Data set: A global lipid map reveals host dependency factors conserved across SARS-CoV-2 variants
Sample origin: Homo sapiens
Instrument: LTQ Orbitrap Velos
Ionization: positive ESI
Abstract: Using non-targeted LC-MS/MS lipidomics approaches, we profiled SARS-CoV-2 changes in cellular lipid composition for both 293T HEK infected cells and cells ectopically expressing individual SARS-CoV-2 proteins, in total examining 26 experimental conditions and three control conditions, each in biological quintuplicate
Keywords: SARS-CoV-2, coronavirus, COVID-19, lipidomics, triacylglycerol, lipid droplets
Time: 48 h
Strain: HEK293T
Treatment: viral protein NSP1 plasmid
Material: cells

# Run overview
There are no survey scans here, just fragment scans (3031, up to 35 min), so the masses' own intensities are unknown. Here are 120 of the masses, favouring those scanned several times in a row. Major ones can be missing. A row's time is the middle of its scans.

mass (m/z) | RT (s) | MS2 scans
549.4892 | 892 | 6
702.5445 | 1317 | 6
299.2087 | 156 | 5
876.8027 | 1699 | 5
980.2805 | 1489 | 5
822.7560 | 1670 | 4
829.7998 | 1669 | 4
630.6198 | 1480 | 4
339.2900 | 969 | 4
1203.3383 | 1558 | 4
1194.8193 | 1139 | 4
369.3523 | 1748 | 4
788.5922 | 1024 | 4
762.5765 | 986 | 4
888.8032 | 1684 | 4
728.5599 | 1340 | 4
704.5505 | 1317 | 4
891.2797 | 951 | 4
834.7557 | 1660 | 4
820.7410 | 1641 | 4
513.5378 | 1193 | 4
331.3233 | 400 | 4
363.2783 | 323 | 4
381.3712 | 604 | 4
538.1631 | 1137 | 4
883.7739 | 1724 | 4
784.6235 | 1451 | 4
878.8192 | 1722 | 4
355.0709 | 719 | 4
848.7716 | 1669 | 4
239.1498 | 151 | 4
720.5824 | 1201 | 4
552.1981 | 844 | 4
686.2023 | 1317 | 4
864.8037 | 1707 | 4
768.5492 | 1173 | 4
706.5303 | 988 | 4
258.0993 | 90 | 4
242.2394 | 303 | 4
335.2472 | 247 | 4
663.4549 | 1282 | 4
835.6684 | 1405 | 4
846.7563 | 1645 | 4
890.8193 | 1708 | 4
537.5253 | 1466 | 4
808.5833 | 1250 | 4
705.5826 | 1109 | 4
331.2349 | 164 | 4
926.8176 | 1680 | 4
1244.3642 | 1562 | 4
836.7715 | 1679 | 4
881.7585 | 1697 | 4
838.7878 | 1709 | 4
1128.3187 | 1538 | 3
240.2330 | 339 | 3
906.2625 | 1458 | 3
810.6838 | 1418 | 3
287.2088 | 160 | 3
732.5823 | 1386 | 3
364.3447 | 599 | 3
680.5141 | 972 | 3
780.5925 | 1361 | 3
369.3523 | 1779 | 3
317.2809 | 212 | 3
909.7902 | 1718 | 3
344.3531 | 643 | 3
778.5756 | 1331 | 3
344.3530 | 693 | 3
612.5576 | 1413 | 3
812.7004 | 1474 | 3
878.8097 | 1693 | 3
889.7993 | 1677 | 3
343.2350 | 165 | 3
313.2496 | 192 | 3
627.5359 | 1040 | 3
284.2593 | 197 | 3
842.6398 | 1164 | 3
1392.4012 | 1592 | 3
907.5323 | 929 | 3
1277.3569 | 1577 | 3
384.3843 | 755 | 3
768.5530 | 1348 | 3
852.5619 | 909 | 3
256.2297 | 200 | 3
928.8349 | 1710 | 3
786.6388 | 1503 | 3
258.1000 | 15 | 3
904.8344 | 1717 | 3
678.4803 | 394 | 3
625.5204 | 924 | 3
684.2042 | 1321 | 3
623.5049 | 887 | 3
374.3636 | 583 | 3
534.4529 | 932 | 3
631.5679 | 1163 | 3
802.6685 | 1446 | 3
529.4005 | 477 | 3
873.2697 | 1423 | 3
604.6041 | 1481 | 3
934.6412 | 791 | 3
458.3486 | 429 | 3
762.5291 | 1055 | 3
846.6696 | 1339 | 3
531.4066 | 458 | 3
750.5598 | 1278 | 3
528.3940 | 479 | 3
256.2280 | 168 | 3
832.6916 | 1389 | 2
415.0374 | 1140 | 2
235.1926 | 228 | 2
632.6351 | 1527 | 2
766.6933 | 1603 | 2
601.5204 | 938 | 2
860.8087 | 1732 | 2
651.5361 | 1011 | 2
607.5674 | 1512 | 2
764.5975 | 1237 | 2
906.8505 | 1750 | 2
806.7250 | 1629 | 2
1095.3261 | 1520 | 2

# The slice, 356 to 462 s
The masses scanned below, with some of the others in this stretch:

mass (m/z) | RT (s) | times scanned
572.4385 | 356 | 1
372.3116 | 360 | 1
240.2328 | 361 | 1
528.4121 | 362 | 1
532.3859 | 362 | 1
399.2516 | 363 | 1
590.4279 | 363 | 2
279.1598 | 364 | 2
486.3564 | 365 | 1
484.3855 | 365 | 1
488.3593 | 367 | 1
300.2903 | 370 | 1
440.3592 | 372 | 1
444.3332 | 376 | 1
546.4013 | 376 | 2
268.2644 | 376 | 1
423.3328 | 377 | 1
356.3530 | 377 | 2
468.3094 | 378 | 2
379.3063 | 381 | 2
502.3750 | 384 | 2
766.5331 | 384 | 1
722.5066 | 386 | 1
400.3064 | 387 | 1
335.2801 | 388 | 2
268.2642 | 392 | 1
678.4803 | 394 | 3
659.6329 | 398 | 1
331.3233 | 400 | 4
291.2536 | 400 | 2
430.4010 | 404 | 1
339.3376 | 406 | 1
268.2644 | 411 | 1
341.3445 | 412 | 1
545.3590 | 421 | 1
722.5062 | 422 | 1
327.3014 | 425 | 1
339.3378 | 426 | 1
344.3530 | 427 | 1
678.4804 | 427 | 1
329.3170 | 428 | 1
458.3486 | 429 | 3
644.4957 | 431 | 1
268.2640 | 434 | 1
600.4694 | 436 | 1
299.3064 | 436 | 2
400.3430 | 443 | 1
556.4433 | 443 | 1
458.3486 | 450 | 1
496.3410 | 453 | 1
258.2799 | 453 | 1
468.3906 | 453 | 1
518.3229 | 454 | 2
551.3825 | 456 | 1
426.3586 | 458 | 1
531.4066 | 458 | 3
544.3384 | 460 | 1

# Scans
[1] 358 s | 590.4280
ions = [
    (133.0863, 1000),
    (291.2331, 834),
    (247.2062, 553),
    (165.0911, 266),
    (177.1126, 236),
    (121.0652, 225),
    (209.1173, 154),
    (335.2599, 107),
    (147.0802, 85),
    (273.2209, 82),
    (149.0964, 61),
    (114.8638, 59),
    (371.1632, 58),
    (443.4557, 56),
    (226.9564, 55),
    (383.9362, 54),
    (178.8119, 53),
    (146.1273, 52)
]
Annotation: [M+NH4]+ of C31H56O9; a weak lead is CCCCCCCCCc1ccc(OCCOCCOCCOCCOCCOCCOCCOCCO)cc1 or something close to it. Estimated probability 0.52.
Assigned peaks: 291.2331 = C19H31O2+ | 247.2062 = C17H27O+ | 209.1173 = C12H17O3+ | 165.0911 = C10H13O2+ | 149.0964 = C10H13O+ | 147.0802 = C10H11O+ | 121.0652 = C8H9O+
Candidates for C31H56O9 [M+NH4]+, with the chance of each: CCCCCCCCCc1ccc(OCCOCCOCCOCCOCCOCCOCCOCCO)cc1: 29% | CCC(C)CCC(CC)c1ccc(OCCOCCOCCOCCOCCOCCOCCOCCO)cc1: 4% | CCCCCCC(C)(C)c1ccc(OCCOCCOCCOCCOCCOCCOCCOCCO)cc1: 4% | CCCCC(CCCC)c1ccc(OCCOCCOCCOCCOCCOCCOCCOCCO)cc1: 3% | something else: 60%

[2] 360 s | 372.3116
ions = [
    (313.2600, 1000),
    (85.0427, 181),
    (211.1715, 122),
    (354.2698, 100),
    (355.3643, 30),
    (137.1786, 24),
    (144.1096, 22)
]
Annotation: Ion formula C21H42NO4+; adduct and structure open. A better scan would help confirm this.

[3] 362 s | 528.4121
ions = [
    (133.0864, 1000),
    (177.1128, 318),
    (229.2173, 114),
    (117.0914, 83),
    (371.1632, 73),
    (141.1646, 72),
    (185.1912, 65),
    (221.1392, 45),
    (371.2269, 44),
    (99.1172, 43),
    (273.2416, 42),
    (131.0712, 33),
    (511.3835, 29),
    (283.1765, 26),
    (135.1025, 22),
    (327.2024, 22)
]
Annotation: [M+NH4]+ of C26H54O9; a weak lead is CCCCCCCCCCOCCOCCOCCOCCOCCOCCOCCOCCO or something close to it. Estimated probability 0.53. Class: Organooxygen compounds.
Assigned peaks: 229.2173 = C14H29O2+ | 221.1392 = C10H21O5+ | 185.1912 = C12H25O+ | 177.1128 = C8H17O4+ | 141.1646 = C10H21+ | 133.0864 = C6H13O3+ | 117.0914 = C6H13O2+ | 99.1172 = C7H15+

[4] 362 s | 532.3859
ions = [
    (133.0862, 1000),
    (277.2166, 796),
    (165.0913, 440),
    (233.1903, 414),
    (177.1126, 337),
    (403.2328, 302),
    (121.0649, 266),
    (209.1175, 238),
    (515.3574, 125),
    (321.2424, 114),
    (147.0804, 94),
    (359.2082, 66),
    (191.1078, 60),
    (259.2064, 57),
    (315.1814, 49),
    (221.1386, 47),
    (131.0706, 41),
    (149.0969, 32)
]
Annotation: Likely CC(C)(C)CC(C)(C)c1ccc(OCCOCCOCCOCCOCCOCCOCCO)cc1 (C28H50O8, [M+NH4]+). Estimated probability 0.74. Class: Benzene and substituted derivatives.
Assigned peaks: 515.3574 = C28H51O8+ (loss of NH3) | 403.2328 = C20H35O8+ (*c1ccc(OCCOCCOCCOCCOCCOCCOCCO)cc1) | 359.2082 = C18H31O7+ | 315.1814 = C16H27O6+ | 277.2166 = C18H29O2+ (*CCOCCOc1ccc(C(C)(C)CC(C)(C)C)cc1) | 259.2064 = C18H27O+ | 233.1903 = C16H25O+ (*CCOc1ccc(C(C)(C)CC(C)(C)C)cc1) | 209.1175 = C12H17O3+ | 191.1078 = C12H15O2+ | 165.0913 = C10H13O2+ | 147.0804 = C10H11O+ | 131.0706 = C6H11O3+ | 121.0649 = C8H9O+
Candidates for C28H50O8 [M+NH4]+, with the chance of each: CC(C)(C)CC(C)(C)c1ccc(OCCOCCOCCOCCOCCOCCOCCO)cc1: 74% | something else: 26%

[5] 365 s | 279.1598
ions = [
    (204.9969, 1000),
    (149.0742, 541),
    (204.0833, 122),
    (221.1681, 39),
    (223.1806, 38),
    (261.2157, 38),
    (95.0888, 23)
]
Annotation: Ion formula C16H23O4+; adduct and structure open. A better scan would help confirm this. Some main peaks are unassigned, so the spectrum may be mixed.

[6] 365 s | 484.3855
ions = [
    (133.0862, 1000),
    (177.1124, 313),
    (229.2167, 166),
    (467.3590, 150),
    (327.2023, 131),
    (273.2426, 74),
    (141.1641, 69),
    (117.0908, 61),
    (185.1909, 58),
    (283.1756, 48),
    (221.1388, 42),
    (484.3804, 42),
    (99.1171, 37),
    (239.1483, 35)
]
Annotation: [M+NH4]+ of C24H50O8; a weak lead is CCCCCCCCCCOCCOCCOCCOCCOCCOCCOCCO or something close to it. Estimated probability 0.55. Class: Organooxygen compounds.
Assigned peaks: 484.3804 = C24H54NO8+ (precursor) | 467.3590 = C24H51O8+ (loss of NH3) | 327.2023 = C14H31O8+ | 283.1756 = C12H27O7+ | 229.2167 = C14H29O2+ | 221.1388 = C10H21O5+ | 185.1909 = C12H25O+ | 177.1124 = C8H17O4+ | 141.1641 = C10H21+ | 133.0862 = C6H13O3+ | 117.0908 = C6H13O2+

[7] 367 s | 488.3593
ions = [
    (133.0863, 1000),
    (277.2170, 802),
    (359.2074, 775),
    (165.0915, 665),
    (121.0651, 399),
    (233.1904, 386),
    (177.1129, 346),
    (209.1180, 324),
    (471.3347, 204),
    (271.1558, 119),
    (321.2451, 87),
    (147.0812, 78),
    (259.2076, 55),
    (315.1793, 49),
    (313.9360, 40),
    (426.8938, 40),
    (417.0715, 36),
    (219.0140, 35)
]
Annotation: Likely CC(C)(C)CC(C)(C)c1ccc(OCCOCCOCCOCCOCCOCCO)cc1 (C26H46O7, [M+NH4]+). Estimated probability 0.72. Class: Benzene and substituted derivatives.
Assigned peaks: 359.2074 = C18H31O7+ (*c1ccc(OCCOCCOCCOCCOCCOCCO)cc1) | 233.1904 = C16H25O+ (*CCOc1ccc(C(C)(C)CC(C)(C)C)cc1) | 209.1180 = C12H17O3+ | 165.0915 = C10H13O2+ | 147.0812 = C10H11O+ | 121.0651 = C8H9O+
Candidates for C26H46O7 [M+NH4]+, with the chance of each: CC(C)(C)CC(C)(C)c1ccc(OCCOCCOCCOCCOCCOCCO)cc1: 72% | something else: 28%

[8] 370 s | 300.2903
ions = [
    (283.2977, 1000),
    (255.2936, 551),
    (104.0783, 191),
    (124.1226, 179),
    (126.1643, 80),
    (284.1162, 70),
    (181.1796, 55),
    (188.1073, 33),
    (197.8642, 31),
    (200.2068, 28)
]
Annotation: Best ion formula, uncertain: C18H38NO2+. Some main peaks are unassigned, so the spectrum may be mixed.

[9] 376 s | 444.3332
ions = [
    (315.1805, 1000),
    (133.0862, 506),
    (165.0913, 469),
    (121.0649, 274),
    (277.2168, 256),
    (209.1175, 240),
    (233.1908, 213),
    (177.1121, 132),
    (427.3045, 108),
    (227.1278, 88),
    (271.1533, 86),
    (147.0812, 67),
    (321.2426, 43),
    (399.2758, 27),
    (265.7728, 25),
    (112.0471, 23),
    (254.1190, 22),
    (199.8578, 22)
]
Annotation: Likely CC(C)(C)CC(C)(C)c1ccc(OCCOCCOCCOCCOCCO)cc1 (C24H42O6, [M+NH4]+). Estimated probability 0.71. Class: Benzene and substituted derivatives.
Assigned peaks: 315.1805 = C16H27O6+ (*c1ccc(OCCOCCOCCOCCOCCO)cc1) | 233.1908 = C16H25O+ (*CCOc1ccc(C(C)(C)CC(C)(C)C)cc1) | 227.1278 = C12H19O4+ | 209.1175 = C12H17O3+ | 165.0913 = C10H13O2+ | 147.0812 = C10H11O+ | 121.0649 = C8H9O+
Candidates for C24H42O6 [M+NH4]+, with the chance of each: CC(C)(C)CC(C)(C)c1ccc(OCCOCCOCCOCCOCCO)cc1: 71% | CCCCCC(C)(C)c1ccc(OCCOCCOCCOCCOCCO)cc1: 4% | something else: 25%

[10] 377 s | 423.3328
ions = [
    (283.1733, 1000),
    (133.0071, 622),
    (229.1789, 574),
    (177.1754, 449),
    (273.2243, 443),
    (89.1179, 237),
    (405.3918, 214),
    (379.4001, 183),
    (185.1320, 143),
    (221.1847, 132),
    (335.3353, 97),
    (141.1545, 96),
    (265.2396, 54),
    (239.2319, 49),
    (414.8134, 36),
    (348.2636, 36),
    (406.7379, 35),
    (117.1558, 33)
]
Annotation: Best ion formula, uncertain: C22H47O7+. A better scan would help confirm this. Some main peaks are unassigned, so the spectrum may be mixed.

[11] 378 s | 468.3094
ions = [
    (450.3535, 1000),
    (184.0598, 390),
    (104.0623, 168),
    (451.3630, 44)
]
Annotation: Best ion formula, uncertain: C22H47NO7P+. A better scan would help confirm this. Some main peaks are unassigned, so the spectrum may be mixed.

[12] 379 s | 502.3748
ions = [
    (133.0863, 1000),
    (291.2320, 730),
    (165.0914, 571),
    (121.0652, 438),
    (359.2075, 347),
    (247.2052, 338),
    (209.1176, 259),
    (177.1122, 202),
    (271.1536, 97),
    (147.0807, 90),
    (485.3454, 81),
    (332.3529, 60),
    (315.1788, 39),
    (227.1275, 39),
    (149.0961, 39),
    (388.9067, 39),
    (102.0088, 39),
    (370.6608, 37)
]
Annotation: [M+NH4]+ of C27H48O7; a weak lead is CCCCCCCCCc1ccc(OCCOCCOCCOCCOCCOCCO)cc1 or something close to it. Estimated probability 0.51. Class: Benzene and substituted derivatives.
Assigned peaks: 359.2075 = C18H31O7+ | 247.2052 = C17H27O+ | 209.1176 = C12H17O3+ | 165.0914 = C10H13O2+ | 147.0807 = C10H11O+ | 121.0652 = C8H9O+
Candidates for C27H48O7 [M+NH4]+, with the chance of each: CCCCCCCCCc1ccc(OCCOCCOCCOCCOCCOCCO)cc1: 37% | CCCCCCC(C)(C)c1ccc(OCCOCCOCCOCCOCCOCCO)cc1: 29% | CCC(C)CCC(CC)c1ccc(OCCOCCOCCOCCOCCOCCO)cc1: 4% | something else: 30%

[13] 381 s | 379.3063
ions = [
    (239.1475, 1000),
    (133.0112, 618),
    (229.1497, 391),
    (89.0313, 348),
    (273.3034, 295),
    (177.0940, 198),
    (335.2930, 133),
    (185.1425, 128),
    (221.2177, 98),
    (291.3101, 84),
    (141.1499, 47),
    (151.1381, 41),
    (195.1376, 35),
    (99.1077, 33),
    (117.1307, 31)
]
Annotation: Ion formula C20H43O6+; adduct and structure open. A better scan would help confirm this. Some main peaks are unassigned, so the spectrum may be mixed.

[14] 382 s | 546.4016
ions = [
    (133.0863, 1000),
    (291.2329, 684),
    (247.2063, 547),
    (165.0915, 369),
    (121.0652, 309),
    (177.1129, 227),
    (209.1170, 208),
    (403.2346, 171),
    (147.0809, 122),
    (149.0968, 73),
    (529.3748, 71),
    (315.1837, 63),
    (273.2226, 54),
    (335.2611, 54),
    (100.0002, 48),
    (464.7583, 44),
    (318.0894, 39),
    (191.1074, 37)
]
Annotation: [M+NH4]+ of C29H52O8; a weak lead is CCCCCCCCCc1ccc(OCCOCCOCCOCCOCCOCCOCCO)cc1 or something close to it. Estimated probability 0.51.
Assigned peaks: 529.3748 = C29H53O8+ (loss of NH3) | 403.2346 = C20H35O8+ | 291.2329 = C19H31O2+ | 273.2226 = C19H29O+ | 247.2063 = C17H27O+ | 209.1170 = C12H17O3+ | 165.0915 = C10H13O2+ | 149.0968 = C10H13O+ | 147.0809 = C10H11O+ | 121.0652 = C8H9O+
Candidates for C29H52O8 [M+NH4]+, with the chance of each: CCCCCCCCCc1ccc(OCCOCCOCCOCCOCCOCCOCCO)cc1: 21% | CCCCCCC(C)(C)c1ccc(OCCOCCOCCOCCOCCOCCOCCO)cc1: 17% | something else: 62%

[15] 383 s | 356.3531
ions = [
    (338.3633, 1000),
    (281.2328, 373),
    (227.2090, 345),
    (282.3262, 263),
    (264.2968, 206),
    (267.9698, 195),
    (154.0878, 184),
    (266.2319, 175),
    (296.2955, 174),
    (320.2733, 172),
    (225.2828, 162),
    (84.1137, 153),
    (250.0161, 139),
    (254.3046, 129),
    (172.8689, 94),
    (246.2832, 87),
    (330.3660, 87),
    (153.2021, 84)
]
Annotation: Best ion formula, uncertain: C22H46NO2+. Some main peaks are unassigned, so the spectrum may be mixed.

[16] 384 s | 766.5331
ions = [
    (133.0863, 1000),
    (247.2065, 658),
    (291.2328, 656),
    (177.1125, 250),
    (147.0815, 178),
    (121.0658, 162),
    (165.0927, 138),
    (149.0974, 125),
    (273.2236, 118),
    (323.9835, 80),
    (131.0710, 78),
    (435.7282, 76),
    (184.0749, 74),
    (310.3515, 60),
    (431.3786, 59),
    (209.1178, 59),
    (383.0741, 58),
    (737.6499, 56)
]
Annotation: [M+NH4]+ of C39H72O13; a weak lead is CCCCCCCCCc1ccc(OCCOCCOCCOCCOCCOCCOCCOCCOCCOCCOCCOCCO)cc1 or something close to it. Estimated probability 0.52. Class: Phenol ethers.
Assigned peaks: 291.2328 = C19H31O2+ | 247.2065 = C17H27O+ | 209.1178 = C12H17O3+ | 177.1125 = C8H17O4+ | 147.0815 = C10H11O+ | 133.0863 = C6H13O3+ | 131.0710 = C6H11O3+ | 121.0658 = C8H9O+
Candidates for C39H72O13 [M+NH4]+, with the chance of each: CCCCCCCCCc1ccc(OCCOCCOCCOCCOCCOCCOCCOCCOCCOCCOCCOCCO)cc1: 36% | CCC(C)CCC(CC)c1ccc(OCCOCCOCCOCCOCCOCCOCCOCCOCCOCCOCCOCCO)cc1: 4% | CCCCCCC(C)(C)c1ccc(OCCOCCOCCOCCOCCOCCOCCOCCOCCOCCOCCOCCO)cc1: 3% | something else: 57%

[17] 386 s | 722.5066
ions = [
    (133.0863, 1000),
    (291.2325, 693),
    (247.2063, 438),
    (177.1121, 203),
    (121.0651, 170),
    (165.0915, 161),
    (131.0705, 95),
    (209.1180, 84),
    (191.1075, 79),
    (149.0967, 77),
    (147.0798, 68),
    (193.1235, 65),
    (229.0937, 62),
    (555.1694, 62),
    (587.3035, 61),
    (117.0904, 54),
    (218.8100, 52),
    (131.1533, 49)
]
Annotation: [M+NH4]+ of C37H68O12; a weak lead is CCCCCCCCCc1ccc(OCCOCCOCCOCCOCCOCCOCCOCCOCCOCCOCCO)cc1 or something close to it. Estimated probability 0.52. Class: Phenol ethers.
Assigned peaks: 291.2325 = C19H31O2+ | 247.2063 = C17H27O+ | 209.1180 = C12H17O3+ | 193.1235 = C12H17O2+ | 191.1075 = C12H15O2+ | 177.1121 = C8H17O4+ | 165.0915 = C10H13O2+ | 149.0967 = C10H13O+ | 133.0863 = C6H13O3+ | 131.0705 = C6H11O3+ | 121.0651 = C8H9O+ | 117.0904 = C6H13O2+
Candidates for C37H68O12 [M+NH4]+, with the chance of each: CCCCCCCCCc1ccc(OCCOCCOCCOCCOCCOCCOCCOCCOCCOCCOCCO)cc1: 39% | CCCCCCC(C)(C)c1ccc(OCCOCCOCCOCCOCCOCCOCCOCCOCCOCCOCCO)cc1: 5% | CCC(C)CCC(CC)c1ccc(OCCOCCOCCOCCOCCOCCOCCOCCOCCOCCOCCO)cc1: 5% | CCCCCC(C)(CC)c1ccc(OCCOCCOCCOCCOCCOCCOCCOCCOCCOCCOCCO)cc1: 4% | something else: 47%

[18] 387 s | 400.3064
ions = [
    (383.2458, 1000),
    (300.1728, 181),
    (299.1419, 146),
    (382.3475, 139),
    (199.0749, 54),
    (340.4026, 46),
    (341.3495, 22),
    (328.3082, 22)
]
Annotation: Ion formula C22H42NO5+; adduct and structure open. A better scan would help confirm this. Some main peaks are unassigned, so the spectrum may be mixed.

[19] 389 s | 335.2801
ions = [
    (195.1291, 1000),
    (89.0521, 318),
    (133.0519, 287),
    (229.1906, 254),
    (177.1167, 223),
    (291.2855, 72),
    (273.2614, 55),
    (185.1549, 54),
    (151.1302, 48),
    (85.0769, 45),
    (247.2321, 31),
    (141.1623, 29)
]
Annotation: Ion formula C18H39O5+; adduct and structure open. A better scan would help confirm this. Some main peaks are unassigned, so the spectrum may be mixed.

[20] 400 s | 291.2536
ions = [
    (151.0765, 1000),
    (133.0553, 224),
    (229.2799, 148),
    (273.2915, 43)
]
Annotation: Best ion formula, uncertain: C16H35O4+. A better scan would help confirm this.

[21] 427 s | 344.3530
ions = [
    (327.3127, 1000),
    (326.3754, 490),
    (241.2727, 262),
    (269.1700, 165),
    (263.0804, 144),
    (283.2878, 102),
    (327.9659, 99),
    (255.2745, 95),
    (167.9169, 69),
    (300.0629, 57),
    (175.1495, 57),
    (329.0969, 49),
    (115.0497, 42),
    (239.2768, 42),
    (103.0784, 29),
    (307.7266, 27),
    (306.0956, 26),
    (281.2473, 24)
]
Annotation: Ion formula C21H46NO2+; adduct and structure open.

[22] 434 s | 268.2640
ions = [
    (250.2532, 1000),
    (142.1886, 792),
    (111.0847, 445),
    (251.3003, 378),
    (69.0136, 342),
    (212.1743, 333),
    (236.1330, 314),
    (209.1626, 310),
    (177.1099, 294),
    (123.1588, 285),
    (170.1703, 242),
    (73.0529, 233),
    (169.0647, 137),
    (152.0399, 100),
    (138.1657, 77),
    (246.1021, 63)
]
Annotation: Best ion formula, uncertain: C17H34NO+. Some main peaks are unassigned, so the spectrum may be mixed.

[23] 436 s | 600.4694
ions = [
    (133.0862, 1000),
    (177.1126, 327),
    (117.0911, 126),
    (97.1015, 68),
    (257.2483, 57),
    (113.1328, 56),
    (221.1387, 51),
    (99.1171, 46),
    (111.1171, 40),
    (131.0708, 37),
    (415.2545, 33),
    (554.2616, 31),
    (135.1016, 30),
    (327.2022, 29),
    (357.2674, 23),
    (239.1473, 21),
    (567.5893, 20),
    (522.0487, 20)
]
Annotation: Likely Polidocanol, CCCCCCCCCCCCOCCOCCOCCOCCOCCOCCOCCOCCOCCO or a close isomer (C30H62O10, [M+NH4]+). Estimated probability 0.75. Class: Organooxygen compounds.
Assigned peaks: 257.2483 = C16H33O2+ | 221.1387 = C10H21O5+ | 177.1126 = C8H17O4+ | 133.0862 = C6H13O3+ | 117.0911 = C6H13O2+ | 113.1328 = C8H17+ | 111.1171 = C8H15+ | 99.1171 = C7H15+ | 97.1015 = C7H13+

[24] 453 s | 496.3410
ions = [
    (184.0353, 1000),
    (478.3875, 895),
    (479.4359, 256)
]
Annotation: Best ion formula, uncertain: C24H51NO7P+. A better scan would help confirm this. Some main peaks are unassigned, so the spectrum may be mixed.

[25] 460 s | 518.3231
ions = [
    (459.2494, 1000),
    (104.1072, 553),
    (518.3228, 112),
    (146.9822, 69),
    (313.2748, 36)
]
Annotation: Probably LPC 16:0, C24H50NO7P, as [M+Na]+. Estimated probability 0.73.
Assigned peaks: 518.3228 = C24H50NNaO7P+ (precursor) | 459.2494 = C21H41NaO7P+ (loss of C3H9N) | 146.9822 = C2H5NaO4P+ | 104.1072 = C5H14NO+

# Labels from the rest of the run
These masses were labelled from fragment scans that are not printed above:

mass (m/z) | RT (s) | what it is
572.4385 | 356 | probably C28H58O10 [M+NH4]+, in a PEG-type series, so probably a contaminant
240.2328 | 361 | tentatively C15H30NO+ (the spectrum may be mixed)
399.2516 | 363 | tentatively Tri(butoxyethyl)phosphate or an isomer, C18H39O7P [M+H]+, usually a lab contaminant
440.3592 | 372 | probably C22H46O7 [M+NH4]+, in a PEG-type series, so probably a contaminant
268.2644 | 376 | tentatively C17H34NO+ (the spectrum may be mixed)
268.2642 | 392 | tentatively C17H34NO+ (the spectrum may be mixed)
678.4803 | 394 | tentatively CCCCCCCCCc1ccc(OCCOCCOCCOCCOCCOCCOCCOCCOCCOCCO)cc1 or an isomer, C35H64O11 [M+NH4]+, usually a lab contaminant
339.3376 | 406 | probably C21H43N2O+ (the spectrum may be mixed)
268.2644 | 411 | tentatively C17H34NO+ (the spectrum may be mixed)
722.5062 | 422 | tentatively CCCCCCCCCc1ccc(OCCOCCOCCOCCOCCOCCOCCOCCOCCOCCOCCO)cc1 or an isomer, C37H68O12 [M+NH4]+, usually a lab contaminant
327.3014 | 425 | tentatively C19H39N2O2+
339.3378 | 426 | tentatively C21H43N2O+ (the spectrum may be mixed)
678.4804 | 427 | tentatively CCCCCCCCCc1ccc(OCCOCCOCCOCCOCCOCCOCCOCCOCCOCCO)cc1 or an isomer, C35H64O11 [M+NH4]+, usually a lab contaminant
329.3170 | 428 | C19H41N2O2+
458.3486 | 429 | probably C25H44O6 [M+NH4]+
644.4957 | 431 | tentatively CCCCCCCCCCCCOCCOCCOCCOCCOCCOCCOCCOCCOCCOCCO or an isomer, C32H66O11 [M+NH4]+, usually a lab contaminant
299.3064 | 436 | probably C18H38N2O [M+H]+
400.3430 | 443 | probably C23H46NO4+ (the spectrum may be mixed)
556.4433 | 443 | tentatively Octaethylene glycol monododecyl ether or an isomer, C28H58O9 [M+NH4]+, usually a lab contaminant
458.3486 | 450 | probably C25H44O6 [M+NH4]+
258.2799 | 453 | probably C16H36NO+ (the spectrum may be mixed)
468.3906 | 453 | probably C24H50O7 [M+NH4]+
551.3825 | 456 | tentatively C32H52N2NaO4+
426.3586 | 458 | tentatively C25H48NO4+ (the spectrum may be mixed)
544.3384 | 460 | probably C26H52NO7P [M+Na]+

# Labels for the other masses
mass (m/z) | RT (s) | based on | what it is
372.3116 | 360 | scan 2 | probably C21H42NO4+
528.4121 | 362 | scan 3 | tentatively CCCCCCCCCCOCCOCCOCCOCCOCCOCCOCCOCCO or an isomer, C26H54O9 [M+NH4]+, usually a lab contaminant
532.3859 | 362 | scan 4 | likely CC(C)(C)CC(C)(C)c1ccc(OCCOCCOCCOCCOCCOCCOCCO)cc1, C28H50O8 [M+NH4]+, usually a lab contaminant
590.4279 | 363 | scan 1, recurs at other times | tentatively CCCCCCCCCc1ccc(OCCOCCOCCOCCOCCOCCOCCOCCO)cc1 or an isomer, C31H56O9 [M+NH4]+, usually a lab contaminant (perhaps background, or a peak's tail)
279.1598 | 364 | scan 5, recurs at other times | probably C16H23O4+ (the spectrum may be mixed) (perhaps background, or a peak's tail)
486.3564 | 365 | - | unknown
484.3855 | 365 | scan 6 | tentatively CCCCCCCCCCOCCOCCOCCOCCOCCOCCOCCO or an isomer, C24H50O8 [M+NH4]+, usually a lab contaminant
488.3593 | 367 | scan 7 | likely CC(C)(C)CC(C)(C)c1ccc(OCCOCCOCCOCCOCCOCCO)cc1, C26H46O7 [M+NH4]+, usually a lab contaminant
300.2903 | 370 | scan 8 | tentatively C18H38NO2+ (the spectrum may be mixed)
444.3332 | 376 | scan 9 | likely CC(C)(C)CC(C)(C)c1ccc(OCCOCCOCCOCCOCCO)cc1, C24H42O6 [M+NH4]+, usually a lab contaminant
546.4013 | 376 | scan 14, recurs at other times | tentatively CCCCCCCCCc1ccc(OCCOCCOCCOCCOCCOCCOCCO)cc1 or an isomer, C29H52O8 [M+NH4]+, usually a lab contaminant (perhaps background, or a peak's tail)
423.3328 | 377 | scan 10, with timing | probably [M+H]+ of the molecule that gives 440.3592 (C22H46O7), in a PEG-type series, so probably a contaminant
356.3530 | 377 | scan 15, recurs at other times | tentatively C22H46NO2+ (the spectrum may be mixed) (perhaps background, or a peak's tail)
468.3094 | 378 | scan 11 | tentatively C22H47NO7P+ (the spectrum may be mixed)
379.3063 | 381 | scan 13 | probably C20H43O6+ (the spectrum may be mixed)
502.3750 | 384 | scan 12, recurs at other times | tentatively CCCCCCCCCc1ccc(OCCOCCOCCOCCOCCOCCO)cc1 or an isomer, C27H48O7 [M+NH4]+, usually a lab contaminant (perhaps background, or a peak's tail)
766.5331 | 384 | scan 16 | tentatively CCCCCCCCCc1ccc(OCCOCCOCCOCCOCCOCCOCCOCCOCCOCCOCCOCCO)cc1 or an isomer, C39H72O13 [M+NH4]+, usually a lab contaminant
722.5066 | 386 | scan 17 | tentatively CCCCCCCCCc1ccc(OCCOCCOCCOCCOCCOCCOCCOCCOCCOCCOCCO)cc1 or an isomer, C37H68O12 [M+NH4]+, usually a lab contaminant
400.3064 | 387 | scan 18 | probably C22H42NO5+ (the spectrum may be mixed), in a PEG-type series, so probably a contaminant
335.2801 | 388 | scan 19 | probably C18H39O5+ (the spectrum may be mixed)
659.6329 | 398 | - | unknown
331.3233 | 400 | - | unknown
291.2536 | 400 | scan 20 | tentatively C16H35O4+
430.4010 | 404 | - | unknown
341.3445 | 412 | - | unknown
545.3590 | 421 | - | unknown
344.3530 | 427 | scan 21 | probably C21H46NO2+
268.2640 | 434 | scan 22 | tentatively C17H34NO+ (the spectrum may be mixed)
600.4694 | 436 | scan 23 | likely Polidocanol or an isomer, C30H62O10 [M+NH4]+, usually a lab contaminant
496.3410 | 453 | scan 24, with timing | probably [M+H]+ of the molecule that gives 518.3229 (likely LPC 16:0)
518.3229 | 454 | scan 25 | likely LPC 16:0, C24H50NO7P [M+Na]+
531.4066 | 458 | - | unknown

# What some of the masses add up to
- At 372 s, 2 masses probably come from one molecule, C22H46O7, in a PEG-type series, so probably a contaminant: 440.3592 [M+NH4]+ and 423.3328 [M+H]+.
- At 454 s, 2 masses probably come from one molecule, likely LPC 16:0 (C24H50NO7P): 518.3229 [M+Na]+ and 496.3410 [M+H]+.